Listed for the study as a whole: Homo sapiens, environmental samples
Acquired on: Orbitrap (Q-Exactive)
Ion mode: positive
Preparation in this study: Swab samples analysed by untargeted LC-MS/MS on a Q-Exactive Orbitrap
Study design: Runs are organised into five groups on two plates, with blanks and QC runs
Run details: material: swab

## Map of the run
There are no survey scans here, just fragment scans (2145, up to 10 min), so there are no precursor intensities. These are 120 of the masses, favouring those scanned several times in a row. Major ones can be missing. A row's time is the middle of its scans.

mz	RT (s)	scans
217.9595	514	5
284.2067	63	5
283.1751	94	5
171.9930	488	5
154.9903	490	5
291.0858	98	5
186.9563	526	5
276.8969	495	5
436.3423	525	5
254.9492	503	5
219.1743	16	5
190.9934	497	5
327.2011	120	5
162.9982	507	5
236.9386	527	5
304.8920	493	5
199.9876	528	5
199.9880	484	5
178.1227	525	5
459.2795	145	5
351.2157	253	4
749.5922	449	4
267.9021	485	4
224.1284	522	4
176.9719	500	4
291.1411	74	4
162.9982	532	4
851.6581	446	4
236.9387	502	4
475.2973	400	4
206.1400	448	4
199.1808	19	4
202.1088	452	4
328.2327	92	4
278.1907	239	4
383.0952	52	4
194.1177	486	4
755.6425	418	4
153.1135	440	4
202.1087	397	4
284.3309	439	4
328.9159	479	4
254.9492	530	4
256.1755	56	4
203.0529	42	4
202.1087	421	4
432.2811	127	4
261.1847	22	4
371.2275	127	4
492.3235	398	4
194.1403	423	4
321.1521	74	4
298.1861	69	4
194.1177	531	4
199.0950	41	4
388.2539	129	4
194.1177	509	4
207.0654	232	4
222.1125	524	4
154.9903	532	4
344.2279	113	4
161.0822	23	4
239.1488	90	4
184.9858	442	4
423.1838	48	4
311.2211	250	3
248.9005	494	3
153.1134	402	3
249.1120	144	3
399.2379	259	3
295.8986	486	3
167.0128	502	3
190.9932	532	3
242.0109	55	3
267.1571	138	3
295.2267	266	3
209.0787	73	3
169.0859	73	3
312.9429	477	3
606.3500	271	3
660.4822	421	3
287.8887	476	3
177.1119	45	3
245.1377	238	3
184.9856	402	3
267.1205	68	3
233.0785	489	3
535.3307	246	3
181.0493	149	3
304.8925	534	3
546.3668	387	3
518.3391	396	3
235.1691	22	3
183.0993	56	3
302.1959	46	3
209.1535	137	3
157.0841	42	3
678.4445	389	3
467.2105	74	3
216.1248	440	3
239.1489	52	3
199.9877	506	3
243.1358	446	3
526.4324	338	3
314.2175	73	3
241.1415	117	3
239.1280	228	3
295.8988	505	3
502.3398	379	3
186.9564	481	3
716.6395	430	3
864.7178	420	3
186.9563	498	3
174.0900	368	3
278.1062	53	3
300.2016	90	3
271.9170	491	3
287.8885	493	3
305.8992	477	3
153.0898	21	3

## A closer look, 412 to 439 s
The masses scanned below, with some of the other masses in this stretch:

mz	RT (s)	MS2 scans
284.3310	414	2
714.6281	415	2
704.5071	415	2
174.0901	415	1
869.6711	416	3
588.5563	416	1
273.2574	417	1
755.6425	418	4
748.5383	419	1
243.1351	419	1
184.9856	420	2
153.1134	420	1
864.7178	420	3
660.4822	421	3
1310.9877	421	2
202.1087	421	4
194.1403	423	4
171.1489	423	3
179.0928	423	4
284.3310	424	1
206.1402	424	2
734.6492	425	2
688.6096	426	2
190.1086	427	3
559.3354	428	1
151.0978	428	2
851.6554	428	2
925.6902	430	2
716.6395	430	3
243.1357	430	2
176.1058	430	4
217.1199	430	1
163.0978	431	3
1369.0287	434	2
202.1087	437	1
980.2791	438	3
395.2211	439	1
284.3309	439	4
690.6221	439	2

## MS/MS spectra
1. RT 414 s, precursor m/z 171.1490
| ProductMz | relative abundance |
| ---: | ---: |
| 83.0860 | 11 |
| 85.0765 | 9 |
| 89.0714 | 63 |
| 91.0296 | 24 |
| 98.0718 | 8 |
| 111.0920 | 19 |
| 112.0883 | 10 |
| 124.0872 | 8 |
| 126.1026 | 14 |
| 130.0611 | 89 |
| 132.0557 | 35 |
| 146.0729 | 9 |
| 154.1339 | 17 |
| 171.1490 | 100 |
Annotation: Ion formula probably C9H19N2O+. This scan alone may not settle the call.

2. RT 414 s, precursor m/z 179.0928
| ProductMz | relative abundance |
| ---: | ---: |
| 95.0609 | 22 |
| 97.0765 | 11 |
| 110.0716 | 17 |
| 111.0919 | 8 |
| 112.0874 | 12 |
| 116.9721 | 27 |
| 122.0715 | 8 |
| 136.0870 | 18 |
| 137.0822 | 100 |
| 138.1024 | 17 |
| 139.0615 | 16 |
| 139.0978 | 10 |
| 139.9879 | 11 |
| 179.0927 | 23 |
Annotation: C8H11N4O+; most likely C8H10N4O as [M+H]+. No structure assigned.
Assigned peaks: m/z 179.0927 C8H11N4O+ (precursor); m/z 139.0615 C5H7N4O+ loss of C3H4; m/z 137.0822 C6H9N4+ loss of C2H2O; m/z 136.0870 C7H10N3+ loss of HNCO; m/z 122.0715 C6H8N3+ loss of C2H3NO; m/z 112.0874 C5H10N3+ loss of C3HNO; m/z 111.0919 C6H11N2+ loss of C2N2O; m/z 110.0716 C5H8N3+ loss of C3H3NO; m/z 97.0765 C5H9N2+ loss of C3H2N2O; m/z 95.0609 C5H7N2+ loss of C3H4N2O

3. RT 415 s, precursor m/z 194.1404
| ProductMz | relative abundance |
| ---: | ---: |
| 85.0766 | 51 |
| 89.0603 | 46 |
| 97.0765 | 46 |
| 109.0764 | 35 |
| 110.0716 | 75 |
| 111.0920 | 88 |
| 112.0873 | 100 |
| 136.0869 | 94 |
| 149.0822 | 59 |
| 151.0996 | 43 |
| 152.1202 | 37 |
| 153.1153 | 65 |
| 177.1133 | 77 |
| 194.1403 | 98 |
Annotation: The ion is C9H16N5+.
Assigned peaks: m/z 194.1403 C9H16N5+ (precursor); m/z 149.0822 C7H9N4+ loss of C2H7N; m/z 136.0869 C7H10N3+ loss of C2H6N2; m/z 112.0873 C5H10N3+ loss of C4H6N2; m/z 111.0920 C6H11N2+ loss of C3H5N3; m/z 110.0716 C5H8N3+ loss of C4H8N2; m/z 109.0764 C6H9N2+ loss of C3H7N3; m/z 97.0765 C5H9N2+ loss of C4H7N3; m/z 85.0766 C4H9N2+

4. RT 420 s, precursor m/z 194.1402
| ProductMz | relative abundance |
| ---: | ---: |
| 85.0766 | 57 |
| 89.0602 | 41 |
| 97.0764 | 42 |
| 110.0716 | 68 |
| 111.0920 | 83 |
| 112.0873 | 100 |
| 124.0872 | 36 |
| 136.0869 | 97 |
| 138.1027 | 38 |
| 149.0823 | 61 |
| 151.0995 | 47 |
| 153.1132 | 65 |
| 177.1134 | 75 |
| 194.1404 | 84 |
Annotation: The ion is C9H16N5+.
Assigned peaks: m/z 194.1404 C9H16N5+ (precursor); m/z 153.1132 C7H13N4+ loss of C2H3N; m/z 149.0823 C7H9N4+ loss of C2H7N; m/z 138.1027 C7H12N3+ loss of C2H4N2; m/z 136.0869 C7H10N3+ loss of C2H6N2; m/z 124.0872 C6H10N3+ loss of C3H6N2; m/z 112.0873 C5H10N3+ loss of C4H6N2; m/z 111.0920 C6H11N2+ loss of C3H5N3; m/z 110.0716 C5H8N3+ loss of C4H8N2; m/z 97.0764 C5H9N2+ loss of C4H7N3; m/z 85.0766 C4H9N2+

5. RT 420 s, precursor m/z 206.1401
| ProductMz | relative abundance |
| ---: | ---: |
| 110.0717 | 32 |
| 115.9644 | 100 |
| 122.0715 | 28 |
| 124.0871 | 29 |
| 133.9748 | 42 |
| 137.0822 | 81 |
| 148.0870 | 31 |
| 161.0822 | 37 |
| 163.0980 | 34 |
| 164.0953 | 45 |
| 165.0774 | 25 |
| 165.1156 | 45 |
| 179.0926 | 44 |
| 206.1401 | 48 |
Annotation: Ion formula probably C10H16N5+.
Assigned peaks: m/z 206.1401 C10H16N5+ (precursor); m/z 163.0980 C8H11N4+ loss of C2H5N; m/z 161.0822 C8H9N4+ loss of C2H7N; m/z 148.0870 C8H10N3+ loss of C2H6N2; m/z 137.0822 C6H9N4+ loss of C4H7N; m/z 124.0871 C6H10N3+ loss of C4H6N2; m/z 122.0715 C6H8N3+ loss of C4H8N2; m/z 110.0717 C5H8N3+ loss of C5H8N2

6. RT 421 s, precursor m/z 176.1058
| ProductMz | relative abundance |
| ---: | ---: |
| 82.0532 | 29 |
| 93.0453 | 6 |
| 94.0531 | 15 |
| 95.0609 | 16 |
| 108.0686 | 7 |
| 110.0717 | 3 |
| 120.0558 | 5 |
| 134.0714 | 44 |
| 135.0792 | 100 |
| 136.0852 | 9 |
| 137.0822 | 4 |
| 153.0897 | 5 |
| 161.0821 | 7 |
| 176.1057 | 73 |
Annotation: Ion formula probably C11H14NO+. This scan alone may not settle the call.

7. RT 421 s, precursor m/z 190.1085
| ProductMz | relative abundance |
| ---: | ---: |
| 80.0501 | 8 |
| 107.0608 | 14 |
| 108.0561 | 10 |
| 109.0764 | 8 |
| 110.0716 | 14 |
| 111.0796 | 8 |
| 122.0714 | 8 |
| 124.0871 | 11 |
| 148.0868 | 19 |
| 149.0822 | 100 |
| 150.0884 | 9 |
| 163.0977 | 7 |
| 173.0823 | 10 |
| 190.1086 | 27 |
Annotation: The ion is C9H12N5+.
Assigned peaks: m/z 190.1086 C9H12N5+ (precursor); m/z 173.0823 C9H9N4+ loss of NH3; m/z 163.0977 C8H11N4+ loss of HCN; m/z 149.0822 C7H9N4+ loss of C2H3N; m/z 148.0868 C8H10N3+ loss of CH2N2; m/z 124.0871 C6H10N3+ loss of C3H2N2; m/z 122.0714 C6H8N3+ loss of C3H4N2; m/z 110.0716 C5H8N3+ loss of C4H4N2; m/z 109.0764 C6H9N2+ loss of C3H3N3; m/z 108.0561 C5H6N3+ loss of C4H6N2; m/z 107.0608 C6H7N2+ loss of C3H5N3; m/z 80.0501 C5H6N+

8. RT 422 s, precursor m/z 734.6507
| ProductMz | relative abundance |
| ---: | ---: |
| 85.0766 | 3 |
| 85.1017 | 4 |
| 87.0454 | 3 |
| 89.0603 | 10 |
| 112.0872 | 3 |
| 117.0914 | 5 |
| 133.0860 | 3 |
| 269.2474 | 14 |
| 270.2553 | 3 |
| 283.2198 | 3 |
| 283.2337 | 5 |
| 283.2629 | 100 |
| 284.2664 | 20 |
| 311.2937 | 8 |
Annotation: Ion formula probably C42H88NO8+. Another ion of the same compound would help confirm this.
Assigned peaks: m/z 311.2937 C20H39O2+; m/z 283.2629 C18H35O2+; m/z 269.2474 C17H33O2+; m/z 117.0914 C6H13O2+; m/z 85.1017 C6H13+

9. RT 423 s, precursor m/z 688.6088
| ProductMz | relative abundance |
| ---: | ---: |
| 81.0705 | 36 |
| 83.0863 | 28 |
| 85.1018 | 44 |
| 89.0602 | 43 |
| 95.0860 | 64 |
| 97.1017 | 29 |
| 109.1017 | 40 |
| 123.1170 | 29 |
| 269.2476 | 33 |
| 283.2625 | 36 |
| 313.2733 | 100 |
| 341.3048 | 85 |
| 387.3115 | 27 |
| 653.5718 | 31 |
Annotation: C40H82NO7+; most likely C40H78O7 as [M+NH4]+. No structure assigned.
Structure candidates for C40H78O7 [M+NH4]+, most likely first: CCCCCCCCCCCCCCCCCC(=O)OCC(O)COCC(O)COC(=O)CCCCCCCCCCCCCCC (in silico): 6%; CCCCCCCCCCCCCCCCCC(=O)OCC(COC(=O)CCCCCCCCCCCCCCC)OCC(O)CO: 6%; CCCCCCCCCCCCCCCCCC(=O)OCC(CO)OC(CO)COC(=O)CCCCCCCCCCCCCCC: 5%; CCCCCCCCCCCCCCCCCC(=O)OCC(COCC(O)CO)OC(=O)CCCCCCCCCCCCCCC (in silico): 3%; none of these: 80%
Assigned peaks: m/z 653.5718 C40H77O6+ loss of H2O + NH3; m/z 387.3115 C22H43O5+; m/z 341.3048 C21H41O3+; m/z 313.2733 C19H37O3+; m/z 283.2625 C18H35O2+; m/z 269.2476 C17H33O2+; m/z 123.1170 C9H15+; m/z 109.1017 C8H13+; m/z 97.1017 C7H13+; m/z 95.0860 C7H11+; m/z 85.1018 C6H13+; m/z 83.0863 C6H11+; m/z 81.0705 C6H9+

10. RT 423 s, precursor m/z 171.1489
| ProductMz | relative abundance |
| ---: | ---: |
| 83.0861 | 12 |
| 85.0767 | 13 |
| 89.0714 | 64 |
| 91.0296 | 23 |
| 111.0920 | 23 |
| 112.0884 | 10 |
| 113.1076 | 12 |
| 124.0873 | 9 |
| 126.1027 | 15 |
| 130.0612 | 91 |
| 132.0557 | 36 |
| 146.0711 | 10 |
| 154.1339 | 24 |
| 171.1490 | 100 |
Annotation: Ion formula probably C9H19N2O+. This scan alone may not settle the call.

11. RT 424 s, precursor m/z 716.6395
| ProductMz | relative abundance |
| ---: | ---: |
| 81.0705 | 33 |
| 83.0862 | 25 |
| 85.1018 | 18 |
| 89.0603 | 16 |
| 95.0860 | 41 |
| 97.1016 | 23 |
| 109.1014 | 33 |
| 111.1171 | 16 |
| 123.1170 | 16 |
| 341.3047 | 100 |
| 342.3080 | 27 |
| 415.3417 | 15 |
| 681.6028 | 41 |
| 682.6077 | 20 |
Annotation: Ion formula probably C42H86NO7+.
Assigned peaks: m/z 681.6028 C42H81O6+ loss of H2O + NH3; m/z 415.3417 C24H47O5+; m/z 341.3047 C21H41O3+; m/z 123.1170 C9H15+; m/z 111.1171 C8H15+; m/z 109.1014 C8H13+; m/z 97.1016 C7H13+; m/z 95.0860 C7H11+; m/z 85.1018 C6H13+; m/z 83.0862 C6H11+; m/z 81.0705 C6H9+

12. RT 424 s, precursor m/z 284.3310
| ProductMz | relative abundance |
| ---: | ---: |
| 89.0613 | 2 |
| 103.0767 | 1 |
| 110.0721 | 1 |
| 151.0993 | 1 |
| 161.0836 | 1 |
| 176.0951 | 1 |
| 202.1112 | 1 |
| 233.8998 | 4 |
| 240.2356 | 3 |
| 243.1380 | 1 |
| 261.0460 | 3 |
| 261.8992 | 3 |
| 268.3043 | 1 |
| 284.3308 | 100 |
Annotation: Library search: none. No confident formula.

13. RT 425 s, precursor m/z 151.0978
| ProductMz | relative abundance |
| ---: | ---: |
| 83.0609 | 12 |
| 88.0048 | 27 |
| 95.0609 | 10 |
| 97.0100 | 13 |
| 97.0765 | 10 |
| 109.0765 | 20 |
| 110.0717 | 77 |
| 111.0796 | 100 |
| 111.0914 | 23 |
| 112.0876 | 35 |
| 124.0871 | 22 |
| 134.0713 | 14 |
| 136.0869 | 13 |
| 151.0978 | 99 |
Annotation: The ion is C7H11N4+.
Assigned peaks: m/z 151.0978 C7H11N4+ (precursor); m/z 134.0713 C7H8N3+ loss of NH3; m/z 124.0871 C6H10N3+ loss of HCN; m/z 112.0876 C5H10N3+ loss of C2HN; m/z 111.0914 C6H11N2+ loss of CN2; m/z 110.0717 C5H8N3+ loss of C2H3N; m/z 109.0765 C6H9N2+ loss of CH2N2; m/z 97.0765 C5H9N2+ loss of C2H2N2; m/z 95.0609 C5H7N2+ loss of C2H4N2; m/z 83.0609 C4H7N2+ loss of C3H4N2

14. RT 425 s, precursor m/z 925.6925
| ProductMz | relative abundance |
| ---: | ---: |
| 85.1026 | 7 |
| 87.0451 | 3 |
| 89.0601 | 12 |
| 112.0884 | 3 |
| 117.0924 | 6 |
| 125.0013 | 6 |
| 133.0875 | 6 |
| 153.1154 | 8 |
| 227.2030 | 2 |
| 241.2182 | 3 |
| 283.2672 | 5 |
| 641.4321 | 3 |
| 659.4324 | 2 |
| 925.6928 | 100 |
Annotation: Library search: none. No confident formula. Low-mass fragments fit 89.0601 C4H9O2+, 87.0451 C4H7O2+.

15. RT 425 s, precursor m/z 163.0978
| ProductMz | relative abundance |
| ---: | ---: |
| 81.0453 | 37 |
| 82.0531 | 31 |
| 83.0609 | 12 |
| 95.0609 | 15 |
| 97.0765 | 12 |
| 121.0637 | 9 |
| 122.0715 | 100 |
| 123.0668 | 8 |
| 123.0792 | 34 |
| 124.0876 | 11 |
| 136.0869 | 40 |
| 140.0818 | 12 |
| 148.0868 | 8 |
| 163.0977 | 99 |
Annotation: The ion is C8H11N4+.
Assigned peaks: m/z 163.0977 C8H11N4+ (precursor); m/z 136.0869 C7H10N3+ loss of HCN; m/z 124.0876 C6H10N3+ loss of C2HN; m/z 123.0792 C6H9N3+•; m/z 123.0668 C5H7N4+ loss of C3H4; m/z 122.0715 C6H8N3+ loss of C2H3N; m/z 97.0765 C5H9N2+ loss of C3H2N2; m/z 95.0609 C5H7N2+ loss of C3H4N2; m/z 83.0609 C4H7N2+ loss of C4H4N2; m/z 81.0453 C4H5N2+ loss of C4H6N2

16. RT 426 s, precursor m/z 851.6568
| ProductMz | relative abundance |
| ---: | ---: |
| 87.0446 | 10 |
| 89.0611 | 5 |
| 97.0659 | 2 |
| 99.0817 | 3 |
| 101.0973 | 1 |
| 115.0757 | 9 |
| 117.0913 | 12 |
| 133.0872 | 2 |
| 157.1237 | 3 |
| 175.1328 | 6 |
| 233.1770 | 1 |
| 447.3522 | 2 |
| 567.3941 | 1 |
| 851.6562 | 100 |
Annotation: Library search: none. No confident formula. Low-mass fragments fit 115.0757 C6H11O2+, 97.0659 C6H9O+, 87.0446 C4H7O2+.

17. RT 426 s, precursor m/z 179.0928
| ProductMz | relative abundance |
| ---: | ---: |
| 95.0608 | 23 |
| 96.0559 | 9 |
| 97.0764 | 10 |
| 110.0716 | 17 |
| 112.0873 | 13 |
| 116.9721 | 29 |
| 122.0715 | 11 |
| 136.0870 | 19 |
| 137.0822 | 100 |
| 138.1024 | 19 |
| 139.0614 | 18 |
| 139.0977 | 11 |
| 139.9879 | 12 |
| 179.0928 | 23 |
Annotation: C8H11N4O+; most likely C8H10N4O as [M+H]+. No structure assigned.
Assigned peaks: m/z 179.0928 C8H11N4O+ (precursor); m/z 139.0614 C5H7N4O+ loss of C3H4; m/z 137.0822 C6H9N4+ loss of C2H2O; m/z 136.0870 C7H10N3+ loss of HNCO; m/z 122.0715 C6H8N3+ loss of C2H3NO; m/z 112.0873 C5H10N3+ loss of C3HNO; m/z 110.0716 C5H8N3+ loss of C3H3NO; m/z 97.0764 C5H9N2+ loss of C3H2N2O; m/z 96.0559 C4H6N3+ loss of C4H5NO; m/z 95.0608 C5H7N2+ loss of C3H4N2O

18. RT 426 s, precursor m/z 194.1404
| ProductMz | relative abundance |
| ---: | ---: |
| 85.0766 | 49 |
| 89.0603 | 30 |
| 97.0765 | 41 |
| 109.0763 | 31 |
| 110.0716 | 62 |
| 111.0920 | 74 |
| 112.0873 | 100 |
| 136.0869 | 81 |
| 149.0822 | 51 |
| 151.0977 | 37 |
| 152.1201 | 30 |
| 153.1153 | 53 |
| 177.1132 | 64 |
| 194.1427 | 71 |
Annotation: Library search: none. Formula candidates: C9H16N5+ 0.82. Top candidate: [M+H]+ of C9H15N5. If C9H16N5+: fragment formulas: 151.0977 C7H11N4+, 149.0822 C7H9N4+, 136.0869 C7H10N3+, 112.0873 C5H10N3+, 111.0920 C6H11N2+, 110.0716 C5H8N3+, 109.0763 C6H9N2+, 97.0765 C5H9N2+, 85.0766 C4H9N2+. Losses from the precursor: C2H7N to 149.0822.

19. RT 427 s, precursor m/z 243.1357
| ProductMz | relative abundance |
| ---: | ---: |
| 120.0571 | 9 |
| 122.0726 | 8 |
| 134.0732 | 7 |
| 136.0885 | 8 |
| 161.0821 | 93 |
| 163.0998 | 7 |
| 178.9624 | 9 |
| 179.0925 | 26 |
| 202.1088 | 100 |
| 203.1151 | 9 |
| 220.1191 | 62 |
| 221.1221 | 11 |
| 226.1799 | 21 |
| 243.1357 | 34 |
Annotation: The ion is C12H15N6+. Another ion of the same compound would help confirm this.
Assigned peaks: m/z 243.1357 C12H15N6+ (precursor); m/z 202.1088 C10H12N5+ loss of C2H3N; m/z 161.0821 C8H9N4+ loss of C4H6N2

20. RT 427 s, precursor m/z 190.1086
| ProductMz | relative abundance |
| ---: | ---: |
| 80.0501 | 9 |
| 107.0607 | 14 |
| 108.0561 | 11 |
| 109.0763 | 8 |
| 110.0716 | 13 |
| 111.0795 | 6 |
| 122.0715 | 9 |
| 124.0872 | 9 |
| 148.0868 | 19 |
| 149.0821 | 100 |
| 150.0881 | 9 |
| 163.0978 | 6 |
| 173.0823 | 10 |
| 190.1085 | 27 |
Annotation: The ion is C9H12N5+.
Assigned peaks: m/z 190.1085 C9H12N5+ (precursor); m/z 173.0823 C9H9N4+ loss of NH3; m/z 163.0978 C8H11N4+ loss of HCN; m/z 149.0821 C7H9N4+ loss of C2H3N; m/z 148.0868 C8H10N3+ loss of CH2N2; m/z 124.0872 C6H10N3+ loss of C3H2N2; m/z 122.0715 C6H8N3+ loss of C3H4N2; m/z 110.0716 C5H8N3+ loss of C4H4N2; m/z 109.0763 C6H9N2+ loss of C3H3N3; m/z 108.0561 C5H6N3+ loss of C4H6N2; m/z 107.0607 C6H7N2+ loss of C3H5N3; m/z 80.0501 C5H6N+

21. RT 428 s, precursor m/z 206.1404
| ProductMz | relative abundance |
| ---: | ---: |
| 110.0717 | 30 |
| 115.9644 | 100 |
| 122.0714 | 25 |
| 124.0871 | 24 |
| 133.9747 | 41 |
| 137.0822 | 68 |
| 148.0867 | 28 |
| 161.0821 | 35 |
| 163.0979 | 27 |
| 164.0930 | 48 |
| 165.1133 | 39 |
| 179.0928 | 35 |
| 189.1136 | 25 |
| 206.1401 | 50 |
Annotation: Ion formula probably C10H16N5+.
Assigned peaks: m/z 206.1401 C10H16N5+ (precursor); m/z 189.1136 C10H13N4+ loss of NH3; m/z 165.1133 C8H13N4+ loss of C2H3N; m/z 164.0930 C7H10N5+ loss of C3H6; m/z 163.0979 C8H11N4+ loss of C2H5N; m/z 161.0821 C8H9N4+ loss of C2H7N; m/z 148.0867 C8H10N3+ loss of C2H6N2; m/z 137.0822 C6H9N4+ loss of C4H7N; m/z 124.0871 C6H10N3+ loss of C4H6N2; m/z 122.0714 C6H8N3+ loss of C4H8N2; m/z 110.0717 C5H8N3+ loss of C5H8N2

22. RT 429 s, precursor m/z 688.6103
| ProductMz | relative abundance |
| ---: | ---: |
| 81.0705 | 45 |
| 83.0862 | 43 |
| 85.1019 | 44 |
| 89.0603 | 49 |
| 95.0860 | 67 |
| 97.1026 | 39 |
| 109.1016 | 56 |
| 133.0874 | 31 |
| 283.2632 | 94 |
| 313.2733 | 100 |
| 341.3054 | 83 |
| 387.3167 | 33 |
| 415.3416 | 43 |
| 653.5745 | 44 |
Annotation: The ion is C40H82NO7+.
Assigned peaks: m/z 653.5745 C40H77O6+ loss of H2O + NH3; m/z 415.3416 C24H47O5+; m/z 341.3054 C21H41O3+; m/z 313.2733 C19H37O3+; m/z 283.2632 C18H35O2+; m/z 109.1016 C8H13+; m/z 95.0860 C7H11+; m/z 85.1019 C6H13+; m/z 83.0862 C6H11+; m/z 81.0705 C6H9+

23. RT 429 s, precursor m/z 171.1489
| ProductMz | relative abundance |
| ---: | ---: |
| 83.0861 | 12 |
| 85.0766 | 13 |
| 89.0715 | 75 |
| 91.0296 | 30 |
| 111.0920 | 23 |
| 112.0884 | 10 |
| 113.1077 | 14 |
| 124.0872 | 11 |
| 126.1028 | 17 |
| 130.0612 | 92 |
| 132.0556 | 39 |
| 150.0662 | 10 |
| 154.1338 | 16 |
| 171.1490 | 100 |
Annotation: Ion formula probably C9H19N2O+. This scan alone may not settle the call.

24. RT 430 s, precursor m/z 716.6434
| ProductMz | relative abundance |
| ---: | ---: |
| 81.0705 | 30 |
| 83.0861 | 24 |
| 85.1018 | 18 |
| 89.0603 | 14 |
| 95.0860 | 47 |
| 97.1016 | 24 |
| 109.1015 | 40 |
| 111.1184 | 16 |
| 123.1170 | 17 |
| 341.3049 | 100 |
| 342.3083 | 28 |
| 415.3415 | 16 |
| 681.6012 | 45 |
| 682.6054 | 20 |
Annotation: Ion formula probably C42H86NO7+.
Assigned peaks: m/z 681.6012 C42H81O6+ loss of H2O + NH3; m/z 415.3415 C24H47O5+; m/z 341.3049 C21H41O3+; m/z 123.1170 C9H15+; m/z 109.1015 C8H13+; m/z 97.1016 C7H13+; m/z 95.0860 C7H11+; m/z 85.1018 C6H13+; m/z 83.0861 C6H11+; m/z 81.0705 C6H9+

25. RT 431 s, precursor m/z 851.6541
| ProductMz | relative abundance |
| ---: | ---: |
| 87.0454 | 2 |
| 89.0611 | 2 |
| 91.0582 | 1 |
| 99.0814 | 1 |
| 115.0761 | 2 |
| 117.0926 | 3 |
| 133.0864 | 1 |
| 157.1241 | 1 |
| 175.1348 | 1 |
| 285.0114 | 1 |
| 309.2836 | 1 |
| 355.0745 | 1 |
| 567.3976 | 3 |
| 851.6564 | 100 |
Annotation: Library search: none. No confident formula. Low-mass fragments fit 115.0761 C6H11O2+, 99.0814 C6H11O+.

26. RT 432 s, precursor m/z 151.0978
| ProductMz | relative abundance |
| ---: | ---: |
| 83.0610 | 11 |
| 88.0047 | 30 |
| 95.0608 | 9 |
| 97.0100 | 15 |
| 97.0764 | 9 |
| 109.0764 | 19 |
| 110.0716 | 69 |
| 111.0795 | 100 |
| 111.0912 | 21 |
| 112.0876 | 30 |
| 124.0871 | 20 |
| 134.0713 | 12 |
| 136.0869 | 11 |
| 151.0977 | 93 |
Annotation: The ion is C7H11N4+.
Assigned peaks: m/z 151.0977 C7H11N4+ (precursor); m/z 134.0713 C7H8N3+ loss of NH3; m/z 124.0871 C6H10N3+ loss of HCN; m/z 112.0876 C5H10N3+ loss of C2HN; m/z 111.0912 C6H11N2+ loss of CN2; m/z 110.0716 C5H8N3+ loss of C2H3N; m/z 109.0764 C6H9N2+ loss of CH2N2; m/z 97.0764 C5H9N2+ loss of C2H2N2; m/z 95.0608 C5H7N2+ loss of C2H4N2; m/z 83.0610 C4H7N2+ loss of C3H4N2

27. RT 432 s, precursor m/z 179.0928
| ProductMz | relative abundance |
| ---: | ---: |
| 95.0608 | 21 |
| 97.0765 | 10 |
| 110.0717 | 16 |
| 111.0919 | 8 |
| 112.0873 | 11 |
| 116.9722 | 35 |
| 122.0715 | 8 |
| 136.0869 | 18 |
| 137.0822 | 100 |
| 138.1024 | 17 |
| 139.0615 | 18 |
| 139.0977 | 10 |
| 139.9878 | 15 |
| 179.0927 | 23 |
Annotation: C8H11N4O+; most likely C8H10N4O as [M+H]+. No structure assigned.
Assigned peaks: m/z 179.0927 C8H11N4O+ (precursor); m/z 139.0615 C5H7N4O+ loss of C3H4; m/z 137.0822 C6H9N4+ loss of C2H2O; m/z 136.0869 C7H10N3+ loss of HNCO; m/z 122.0715 C6H8N3+ loss of C2H3NO; m/z 112.0873 C5H10N3+ loss of C3HNO; m/z 111.0919 C6H11N2+ loss of C2N2O; m/z 110.0717 C5H8N3+ loss of C3H3NO; m/z 97.0765 C5H9N2+ loss of C3H2N2O; m/z 95.0608 C5H7N2+ loss of C3H4N2O

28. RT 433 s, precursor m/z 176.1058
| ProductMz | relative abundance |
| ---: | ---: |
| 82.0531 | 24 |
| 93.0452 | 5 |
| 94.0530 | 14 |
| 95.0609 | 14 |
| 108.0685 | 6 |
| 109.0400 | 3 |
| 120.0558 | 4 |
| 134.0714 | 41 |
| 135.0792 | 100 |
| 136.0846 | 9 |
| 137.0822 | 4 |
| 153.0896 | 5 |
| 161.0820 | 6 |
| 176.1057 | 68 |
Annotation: Ion formula probably C11H14NO+. This scan alone may not settle the call.

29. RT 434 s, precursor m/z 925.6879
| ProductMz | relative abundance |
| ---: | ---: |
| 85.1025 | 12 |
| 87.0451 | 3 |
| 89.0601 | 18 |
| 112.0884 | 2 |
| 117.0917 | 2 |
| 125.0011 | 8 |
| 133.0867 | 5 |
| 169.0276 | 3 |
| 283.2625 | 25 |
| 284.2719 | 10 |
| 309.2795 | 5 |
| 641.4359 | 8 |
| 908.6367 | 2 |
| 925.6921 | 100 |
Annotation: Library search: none. No confident formula. Low-mass fragments fit 117.0917 C6H13O2+, 89.0601 C4H9O2+, 87.0451 C4H7O2+.

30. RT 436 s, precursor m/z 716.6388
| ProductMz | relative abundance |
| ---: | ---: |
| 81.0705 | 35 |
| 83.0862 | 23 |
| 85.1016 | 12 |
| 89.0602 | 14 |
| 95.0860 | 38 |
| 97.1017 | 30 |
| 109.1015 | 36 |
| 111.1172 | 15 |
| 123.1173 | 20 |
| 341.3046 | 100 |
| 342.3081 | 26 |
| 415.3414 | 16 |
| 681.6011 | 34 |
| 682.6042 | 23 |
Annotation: Ion formula probably C42H86NO7+.
Assigned peaks: m/z 681.6011 C42H81O6+ loss of H2O + NH3; m/z 415.3414 C24H47O5+; m/z 341.3046 C21H41O3+; m/z 123.1173 C9H15+; m/z 111.1172 C8H15+; m/z 109.1015 C8H13+; m/z 97.1017 C7H13+; m/z 95.0860 C7H11+; m/z 85.1016 C6H13+; m/z 83.0862 C6H11+; m/z 81.0705 C6H9+

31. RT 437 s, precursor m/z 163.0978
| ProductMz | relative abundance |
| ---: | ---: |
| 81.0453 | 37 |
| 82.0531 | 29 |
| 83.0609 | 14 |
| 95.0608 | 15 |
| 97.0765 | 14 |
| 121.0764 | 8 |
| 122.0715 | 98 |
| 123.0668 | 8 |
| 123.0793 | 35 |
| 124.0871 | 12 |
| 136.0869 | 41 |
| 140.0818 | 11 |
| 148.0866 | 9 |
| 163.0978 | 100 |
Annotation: The ion is C8H11N4+.
Assigned peaks: m/z 163.0978 C8H11N4+ (precursor); m/z 136.0869 C7H10N3+ loss of HCN; m/z 124.0871 C6H10N3+ loss of C2HN; m/z 123.0793 C6H9N3+•; m/z 123.0668 C5H7N4+ loss of C3H4; m/z 122.0715 C6H8N3+ loss of C2H3N; m/z 121.0764 C7H9N2+ loss of CH2N2; m/z 97.0765 C5H9N2+ loss of C3H2N2; m/z 95.0608 C5H7N2+ loss of C3H4N2; m/z 83.0609 C4H7N2+ loss of C4H4N2; m/z 81.0453 C4H5N2+ loss of C4H6N2

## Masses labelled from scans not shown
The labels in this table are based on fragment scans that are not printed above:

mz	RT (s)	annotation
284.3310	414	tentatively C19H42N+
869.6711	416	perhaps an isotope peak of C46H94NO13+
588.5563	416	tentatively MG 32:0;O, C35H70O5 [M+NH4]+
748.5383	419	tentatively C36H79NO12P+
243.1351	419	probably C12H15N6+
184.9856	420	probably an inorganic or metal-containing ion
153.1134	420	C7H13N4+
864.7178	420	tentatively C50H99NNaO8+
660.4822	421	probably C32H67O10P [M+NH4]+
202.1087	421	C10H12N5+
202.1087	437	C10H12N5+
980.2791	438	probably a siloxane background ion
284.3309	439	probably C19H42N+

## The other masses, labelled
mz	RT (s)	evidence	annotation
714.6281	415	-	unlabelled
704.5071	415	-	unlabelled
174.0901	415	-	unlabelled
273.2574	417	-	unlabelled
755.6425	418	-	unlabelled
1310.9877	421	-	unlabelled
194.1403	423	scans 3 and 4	C9H16N5+
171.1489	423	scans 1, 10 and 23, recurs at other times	tentatively C9H19N2O+ (perhaps background, or a peak's tail)
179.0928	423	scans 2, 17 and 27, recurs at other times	probably C8H10N4O [M+H]+ (perhaps background, or a peak's tail)
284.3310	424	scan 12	unlabelled
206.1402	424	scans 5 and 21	tentatively C10H16N5+
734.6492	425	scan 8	tentatively C42H88NO8+
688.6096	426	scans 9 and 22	probably C40H78O7 [M+NH4]+
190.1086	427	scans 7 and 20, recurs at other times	C9H12N5+ (perhaps background, or a peak's tail)
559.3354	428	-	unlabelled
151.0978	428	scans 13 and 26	C7H11N4+
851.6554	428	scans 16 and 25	unlabelled
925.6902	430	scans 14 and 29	unlabelled
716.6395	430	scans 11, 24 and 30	tentatively C42H86NO7+
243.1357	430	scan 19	probably C12H15N6+
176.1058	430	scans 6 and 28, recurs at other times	tentatively C11H14NO+ (perhaps background, or a peak's tail)
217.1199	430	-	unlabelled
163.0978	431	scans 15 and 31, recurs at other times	C8H11N4+ (perhaps background, or a peak's tail)
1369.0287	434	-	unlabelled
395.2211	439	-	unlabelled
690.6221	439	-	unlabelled